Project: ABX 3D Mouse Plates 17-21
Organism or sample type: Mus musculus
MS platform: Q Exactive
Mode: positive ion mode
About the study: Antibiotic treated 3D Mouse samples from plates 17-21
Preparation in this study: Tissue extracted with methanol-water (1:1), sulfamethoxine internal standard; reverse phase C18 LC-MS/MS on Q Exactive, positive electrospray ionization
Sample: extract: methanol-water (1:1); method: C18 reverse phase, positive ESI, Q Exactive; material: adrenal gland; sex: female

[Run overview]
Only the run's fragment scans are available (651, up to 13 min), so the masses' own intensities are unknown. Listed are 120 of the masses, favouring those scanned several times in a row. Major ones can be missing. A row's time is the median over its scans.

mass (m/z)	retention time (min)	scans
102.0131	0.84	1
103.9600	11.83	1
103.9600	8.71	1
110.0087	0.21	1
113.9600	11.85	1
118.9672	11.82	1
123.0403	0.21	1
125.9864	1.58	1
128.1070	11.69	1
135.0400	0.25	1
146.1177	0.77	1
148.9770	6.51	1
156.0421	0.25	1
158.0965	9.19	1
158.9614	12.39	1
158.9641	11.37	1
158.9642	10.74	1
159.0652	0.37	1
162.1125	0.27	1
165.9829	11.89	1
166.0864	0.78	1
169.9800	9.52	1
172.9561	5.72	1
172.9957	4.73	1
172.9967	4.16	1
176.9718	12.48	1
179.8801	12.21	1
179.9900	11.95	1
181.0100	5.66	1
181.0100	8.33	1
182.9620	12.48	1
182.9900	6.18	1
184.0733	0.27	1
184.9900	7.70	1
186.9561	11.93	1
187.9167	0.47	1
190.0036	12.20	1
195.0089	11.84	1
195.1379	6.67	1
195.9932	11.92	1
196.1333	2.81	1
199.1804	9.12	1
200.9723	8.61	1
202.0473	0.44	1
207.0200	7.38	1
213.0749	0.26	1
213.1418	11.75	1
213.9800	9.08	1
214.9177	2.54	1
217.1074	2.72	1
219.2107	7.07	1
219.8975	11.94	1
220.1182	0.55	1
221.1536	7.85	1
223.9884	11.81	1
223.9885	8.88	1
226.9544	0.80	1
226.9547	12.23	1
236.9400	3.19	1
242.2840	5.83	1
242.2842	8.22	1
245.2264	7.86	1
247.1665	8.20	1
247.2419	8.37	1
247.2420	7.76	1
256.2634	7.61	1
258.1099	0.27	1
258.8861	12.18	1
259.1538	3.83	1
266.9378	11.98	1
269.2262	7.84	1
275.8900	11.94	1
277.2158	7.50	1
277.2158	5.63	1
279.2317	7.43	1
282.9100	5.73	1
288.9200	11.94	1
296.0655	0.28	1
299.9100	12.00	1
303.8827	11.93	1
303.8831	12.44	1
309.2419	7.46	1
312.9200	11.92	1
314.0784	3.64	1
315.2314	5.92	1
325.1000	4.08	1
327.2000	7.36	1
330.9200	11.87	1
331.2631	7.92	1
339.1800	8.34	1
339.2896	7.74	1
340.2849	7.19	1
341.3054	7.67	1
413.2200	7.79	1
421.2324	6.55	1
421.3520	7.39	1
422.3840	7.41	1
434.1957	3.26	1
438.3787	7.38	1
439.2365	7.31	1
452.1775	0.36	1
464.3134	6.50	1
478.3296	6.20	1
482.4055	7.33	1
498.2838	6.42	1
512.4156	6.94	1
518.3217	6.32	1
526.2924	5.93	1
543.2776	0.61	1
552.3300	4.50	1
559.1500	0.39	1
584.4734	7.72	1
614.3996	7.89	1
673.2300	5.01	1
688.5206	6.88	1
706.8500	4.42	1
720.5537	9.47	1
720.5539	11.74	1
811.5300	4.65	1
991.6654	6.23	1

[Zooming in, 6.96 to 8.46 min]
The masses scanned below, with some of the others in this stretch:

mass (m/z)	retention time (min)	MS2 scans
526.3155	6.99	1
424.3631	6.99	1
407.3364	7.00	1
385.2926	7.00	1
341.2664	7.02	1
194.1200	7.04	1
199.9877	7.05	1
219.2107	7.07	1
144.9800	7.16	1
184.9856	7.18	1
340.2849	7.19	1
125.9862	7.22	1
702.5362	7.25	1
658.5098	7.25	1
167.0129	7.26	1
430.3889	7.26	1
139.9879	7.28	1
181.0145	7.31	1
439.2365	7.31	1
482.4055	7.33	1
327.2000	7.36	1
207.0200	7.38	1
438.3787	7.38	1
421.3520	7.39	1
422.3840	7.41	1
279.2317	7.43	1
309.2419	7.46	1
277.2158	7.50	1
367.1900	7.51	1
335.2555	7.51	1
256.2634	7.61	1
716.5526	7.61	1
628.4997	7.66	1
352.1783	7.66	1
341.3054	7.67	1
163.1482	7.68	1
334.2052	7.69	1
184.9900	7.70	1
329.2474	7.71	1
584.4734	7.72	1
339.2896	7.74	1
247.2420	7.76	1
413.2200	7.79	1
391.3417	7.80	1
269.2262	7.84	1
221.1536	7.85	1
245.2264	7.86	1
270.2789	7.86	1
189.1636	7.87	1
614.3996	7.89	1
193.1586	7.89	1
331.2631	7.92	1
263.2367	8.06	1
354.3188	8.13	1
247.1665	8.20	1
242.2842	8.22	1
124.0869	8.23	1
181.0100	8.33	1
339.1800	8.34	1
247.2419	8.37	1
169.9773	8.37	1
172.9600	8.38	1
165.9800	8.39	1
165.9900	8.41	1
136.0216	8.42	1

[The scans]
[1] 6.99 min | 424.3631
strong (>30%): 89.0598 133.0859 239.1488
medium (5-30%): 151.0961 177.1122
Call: [M+NH4]+ of C22H46O6; probably Laureth-5, CCCCCCCCCCCCOCCOCCOCCOCCOCCO or a near isomer. Likely class: Organooxygen compounds.
Fragment ions:
151.0961 C6H15O4+
239.1488 C10H23O6+
Chance of each structure for C22H46O6 [M+NH4]+:
Laureth-5, CCCCCCCCCCCCOCCOCCOCCOCCOCCO, p=49%
CCCCCCCCCCC(C)OCCOCCOCCOCCOCCO, p=17%
CCCCCCCCCC(CC)OCCOCCOCCOCCOCCO, p=9%
CCCCCCCC(CCCC)OCCOCCOCCOCCOCCO, p=4%
other, p=21%

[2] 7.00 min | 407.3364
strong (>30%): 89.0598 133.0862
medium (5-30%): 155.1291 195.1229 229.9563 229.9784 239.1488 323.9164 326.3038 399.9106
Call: Appears at about the same time as scan 1, and the two masses fit one molecule, C22H46O6, as [M+NH4]+ there and [M+H]+ here. [M+H]+ of C22H46O6; a weak lead is Laureth-5, CCCCCCCCCCCCOCCOCCOCCOCCOCCO or something close to it. Likely class: Organooxygen compounds.
Fragment ions:
195.1229 C8H19O5+
239.1488 C10H23O6+

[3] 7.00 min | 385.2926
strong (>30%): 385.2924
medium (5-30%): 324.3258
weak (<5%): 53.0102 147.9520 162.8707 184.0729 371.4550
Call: The ion is C20H42NaO5+. Another ion of the same compound would help confirm this.

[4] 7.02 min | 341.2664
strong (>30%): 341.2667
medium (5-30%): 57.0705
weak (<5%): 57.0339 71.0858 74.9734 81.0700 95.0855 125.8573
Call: [M+Na]+ of C18H38O4; a weak lead is Triethylene Glycol Monododecyl Ether, CCCCCCCCCCCCOCCOCCOCCO or something close to it. Another ion of the same compound would help confirm this.
Fragment ions:
57.0339 C3H5O+
57.0705 C4H9+
71.0858 C5H11+
81.0700 C6H9+
95.0855 C7H11+
341.2667 C18H38NaO4+ (precursor)

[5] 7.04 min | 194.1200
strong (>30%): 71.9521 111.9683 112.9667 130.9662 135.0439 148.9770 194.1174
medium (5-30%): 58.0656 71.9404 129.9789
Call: Ion C11H16NO2+, likely [M+H]+ of C11H15NO2; structure open. Some main peaks are unassigned, so the spectrum may be mixed.

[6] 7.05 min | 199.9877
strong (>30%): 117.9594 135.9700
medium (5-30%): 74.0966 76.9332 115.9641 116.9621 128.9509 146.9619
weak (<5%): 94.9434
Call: Likely inorganic or metal-containing ion.

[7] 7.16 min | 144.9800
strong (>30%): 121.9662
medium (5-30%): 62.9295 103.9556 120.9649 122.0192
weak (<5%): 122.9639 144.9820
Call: Likely inorganic or metal-containing ion.

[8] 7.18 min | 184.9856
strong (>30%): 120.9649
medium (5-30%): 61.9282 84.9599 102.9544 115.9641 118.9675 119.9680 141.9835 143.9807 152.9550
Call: Likely inorganic or metal-containing ion.

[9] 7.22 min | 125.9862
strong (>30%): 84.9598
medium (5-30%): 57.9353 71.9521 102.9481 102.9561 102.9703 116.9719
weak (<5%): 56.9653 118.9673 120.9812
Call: Likely inorganic or metal-containing ion.

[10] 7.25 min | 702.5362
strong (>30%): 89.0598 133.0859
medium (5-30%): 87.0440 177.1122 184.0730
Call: Ion formula probably C35H76NO12+.
Fragment ions:
87.0440 C4H7O2+
89.0598 C4H9O2+
133.0859 C6H13O3+
177.1122 C8H17O4+
Chance of each structure for C35H72O12 [M+NH4]+:
CCCCCCCCCCCCCOCCOCCOCCOCCOCCOCCOCCOCCOCCOCCOCCO, p=41%
other, p=59%

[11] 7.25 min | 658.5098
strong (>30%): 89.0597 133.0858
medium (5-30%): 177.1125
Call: Ion C33H72NO11+, likely [M+NH4]+ of C33H68O11; structure open. Likely class: Organooxygen compounds.
Fragment ions:
89.0597 C4H9O2+
133.0858 C6H13O3+
177.1125 C8H17O4+
Chance of each structure for C33H68O11 [M+NH4]+:
C13-Alcohol-10-ethoxylate, CCCCCCCCCCCCCOCCOCCOCCOCCOCCOCCOCCOCCOCCOCCO, p=23%
CCCCCCCCCCCC(C)OCCOCCOCCOCCOCCOCCOCCOCCOCCOCCO, p=20%
CC(C)CCCCCCCCCCOCCOCCOCCOCCOCCOCCOCCOCCOCCOCCO, p=5%
other, p=52%

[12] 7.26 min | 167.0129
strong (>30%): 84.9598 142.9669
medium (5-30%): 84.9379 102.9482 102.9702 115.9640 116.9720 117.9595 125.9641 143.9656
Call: Likely inorganic or metal-containing ion.

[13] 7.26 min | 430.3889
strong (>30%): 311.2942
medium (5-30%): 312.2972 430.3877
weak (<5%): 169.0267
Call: The ion is C25H52NO4+. This scan alone may not settle the call.
Fragment ions:
311.2942 C20H39O2+
430.3877 C25H52NO4+ (precursor)

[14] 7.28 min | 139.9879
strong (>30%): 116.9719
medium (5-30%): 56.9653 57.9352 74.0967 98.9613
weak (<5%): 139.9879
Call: Likely inorganic or metal-containing ion. This scan alone may not settle the call.

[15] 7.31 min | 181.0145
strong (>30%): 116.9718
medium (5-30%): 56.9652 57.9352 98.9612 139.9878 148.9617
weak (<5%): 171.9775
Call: Likely inorganic or metal-containing ion.

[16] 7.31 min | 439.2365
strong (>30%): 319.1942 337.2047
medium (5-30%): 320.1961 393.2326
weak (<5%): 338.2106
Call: Ranked ion formulas (unconfirmed): C21H35N4O4S+ 0.09.

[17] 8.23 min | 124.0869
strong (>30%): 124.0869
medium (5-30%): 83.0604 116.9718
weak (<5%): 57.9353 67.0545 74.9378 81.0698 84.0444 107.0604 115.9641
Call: The ion is C6H10N3+.

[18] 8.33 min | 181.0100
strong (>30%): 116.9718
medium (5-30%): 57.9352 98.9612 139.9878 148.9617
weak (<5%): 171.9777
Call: Likely inorganic or metal-containing ion.

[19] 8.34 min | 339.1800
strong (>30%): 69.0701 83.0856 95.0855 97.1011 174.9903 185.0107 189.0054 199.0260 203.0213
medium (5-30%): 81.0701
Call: Ion formula probably C18H27O6+. This spectrum alone may not be enough to confirm it.

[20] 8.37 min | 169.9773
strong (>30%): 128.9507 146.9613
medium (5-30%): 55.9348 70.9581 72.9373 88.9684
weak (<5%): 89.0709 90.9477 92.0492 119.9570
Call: Likely inorganic or metal-containing ion.

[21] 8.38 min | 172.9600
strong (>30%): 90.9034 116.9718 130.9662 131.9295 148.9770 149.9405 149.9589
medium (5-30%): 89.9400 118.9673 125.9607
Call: Likely inorganic or metal-containing ion.

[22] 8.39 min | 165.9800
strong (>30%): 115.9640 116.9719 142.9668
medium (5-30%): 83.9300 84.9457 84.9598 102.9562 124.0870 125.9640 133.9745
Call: Likely inorganic or metal-containing ion.

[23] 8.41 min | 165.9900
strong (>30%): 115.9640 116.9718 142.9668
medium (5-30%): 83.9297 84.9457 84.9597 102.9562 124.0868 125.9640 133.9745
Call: Likely inorganic or metal-containing ion.

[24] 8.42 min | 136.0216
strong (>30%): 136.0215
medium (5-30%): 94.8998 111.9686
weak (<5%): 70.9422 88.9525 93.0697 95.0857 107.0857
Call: Likely inorganic or metal-containing ion. This scan alone may not settle the call.

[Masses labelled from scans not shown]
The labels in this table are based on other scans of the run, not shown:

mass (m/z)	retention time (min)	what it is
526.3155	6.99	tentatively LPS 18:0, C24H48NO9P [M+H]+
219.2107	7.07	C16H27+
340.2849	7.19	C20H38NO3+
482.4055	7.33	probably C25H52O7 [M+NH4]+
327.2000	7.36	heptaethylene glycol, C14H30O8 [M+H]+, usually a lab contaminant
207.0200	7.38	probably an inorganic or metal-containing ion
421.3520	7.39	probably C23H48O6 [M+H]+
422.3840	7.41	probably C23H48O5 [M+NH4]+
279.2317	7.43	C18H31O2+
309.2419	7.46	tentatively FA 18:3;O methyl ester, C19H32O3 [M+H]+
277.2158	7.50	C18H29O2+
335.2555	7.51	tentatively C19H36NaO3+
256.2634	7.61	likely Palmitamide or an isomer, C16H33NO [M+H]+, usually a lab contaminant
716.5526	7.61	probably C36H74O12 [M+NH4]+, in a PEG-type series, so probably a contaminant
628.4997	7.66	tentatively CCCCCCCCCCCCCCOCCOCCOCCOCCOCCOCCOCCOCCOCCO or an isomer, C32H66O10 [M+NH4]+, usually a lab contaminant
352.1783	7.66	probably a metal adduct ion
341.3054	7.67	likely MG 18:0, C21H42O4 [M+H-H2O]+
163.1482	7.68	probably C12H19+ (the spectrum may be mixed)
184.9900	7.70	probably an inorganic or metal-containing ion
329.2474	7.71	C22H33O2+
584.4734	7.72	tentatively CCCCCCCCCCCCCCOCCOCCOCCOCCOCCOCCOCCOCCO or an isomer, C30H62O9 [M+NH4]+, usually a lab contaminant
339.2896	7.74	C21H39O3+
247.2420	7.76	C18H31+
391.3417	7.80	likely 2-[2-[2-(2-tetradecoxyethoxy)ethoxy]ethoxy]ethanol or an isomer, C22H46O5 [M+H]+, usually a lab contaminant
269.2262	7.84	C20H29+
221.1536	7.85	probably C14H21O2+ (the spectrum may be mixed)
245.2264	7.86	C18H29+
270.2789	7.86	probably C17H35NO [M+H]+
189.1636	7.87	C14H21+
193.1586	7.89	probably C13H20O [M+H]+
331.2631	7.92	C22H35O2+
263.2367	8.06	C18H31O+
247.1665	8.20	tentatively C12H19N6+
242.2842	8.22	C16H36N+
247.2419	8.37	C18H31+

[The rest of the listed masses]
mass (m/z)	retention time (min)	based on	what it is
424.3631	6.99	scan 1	likely Laureth-5 or an isomer, C22H46O6 [M+NH4]+, usually a lab contaminant
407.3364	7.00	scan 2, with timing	probably [M+H]+ of the molecule that gives 424.3631 (likely Laureth-5 or an isomer), usually a lab contaminant
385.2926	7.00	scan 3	probably C20H42NaO5+
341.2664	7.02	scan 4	tentatively Triethylene Glycol Monododecyl Ether or an isomer, C18H38O4 [M+Na]+, usually a lab contaminant
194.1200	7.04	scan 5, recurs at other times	probably C11H15NO2 [M+H]+ (the spectrum may be mixed) (perhaps background, or a peak's tail)
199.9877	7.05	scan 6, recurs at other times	probably an inorganic or metal-containing ion (perhaps background, or a peak's tail)
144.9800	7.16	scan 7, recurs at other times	probably an inorganic or metal-containing ion (perhaps background, or a peak's tail)
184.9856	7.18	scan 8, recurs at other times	probably an inorganic or metal-containing ion (perhaps background, or a peak's tail)
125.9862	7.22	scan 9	probably an inorganic or metal-containing ion
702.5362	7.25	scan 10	tentatively C35H76NO12+
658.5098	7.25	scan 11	probably C33H68O11 [M+NH4]+
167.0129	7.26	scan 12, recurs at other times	probably an inorganic or metal-containing ion (perhaps background, or a peak's tail)
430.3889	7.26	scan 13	probably C25H52NO4+
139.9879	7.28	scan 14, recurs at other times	probably an inorganic or metal-containing ion (perhaps background, or a peak's tail)
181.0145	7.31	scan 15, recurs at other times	probably an inorganic or metal-containing ion (perhaps background, or a peak's tail)
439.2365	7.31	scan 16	not assigned
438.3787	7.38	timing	probably [M+NH4]+ of the molecule that gives 421.3520 (C23H48O6)
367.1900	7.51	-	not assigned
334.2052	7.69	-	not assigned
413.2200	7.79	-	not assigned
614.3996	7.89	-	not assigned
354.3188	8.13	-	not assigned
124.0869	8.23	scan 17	probably C6H10N3+
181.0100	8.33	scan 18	probably an inorganic or metal-containing ion
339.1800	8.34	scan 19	tentatively C18H27O6+
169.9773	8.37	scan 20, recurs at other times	probably an inorganic or metal-containing ion (perhaps background, or a peak's tail)
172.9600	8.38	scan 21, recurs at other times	probably an inorganic or metal-containing ion (perhaps background, or a peak's tail)
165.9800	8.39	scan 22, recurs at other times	probably an inorganic or metal-containing ion (perhaps background, or a peak's tail)
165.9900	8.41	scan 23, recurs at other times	probably an inorganic or metal-containing ion (perhaps background, or a peak's tail)
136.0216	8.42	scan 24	probably an inorganic or metal-containing ion

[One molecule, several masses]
- At 6.99 min, 2 masses probably come from one molecule, likely Laureth-5 or an isomer (C22H46O6), usually a lab contaminant: 424.3631 [M+NH4]+ and 407.3364 [M+H]+.
- At 7.39 min, 2 masses probably come from one molecule, C23H48O6: 421.3520 [M+H]+ and 438.3787 [M+NH4]+.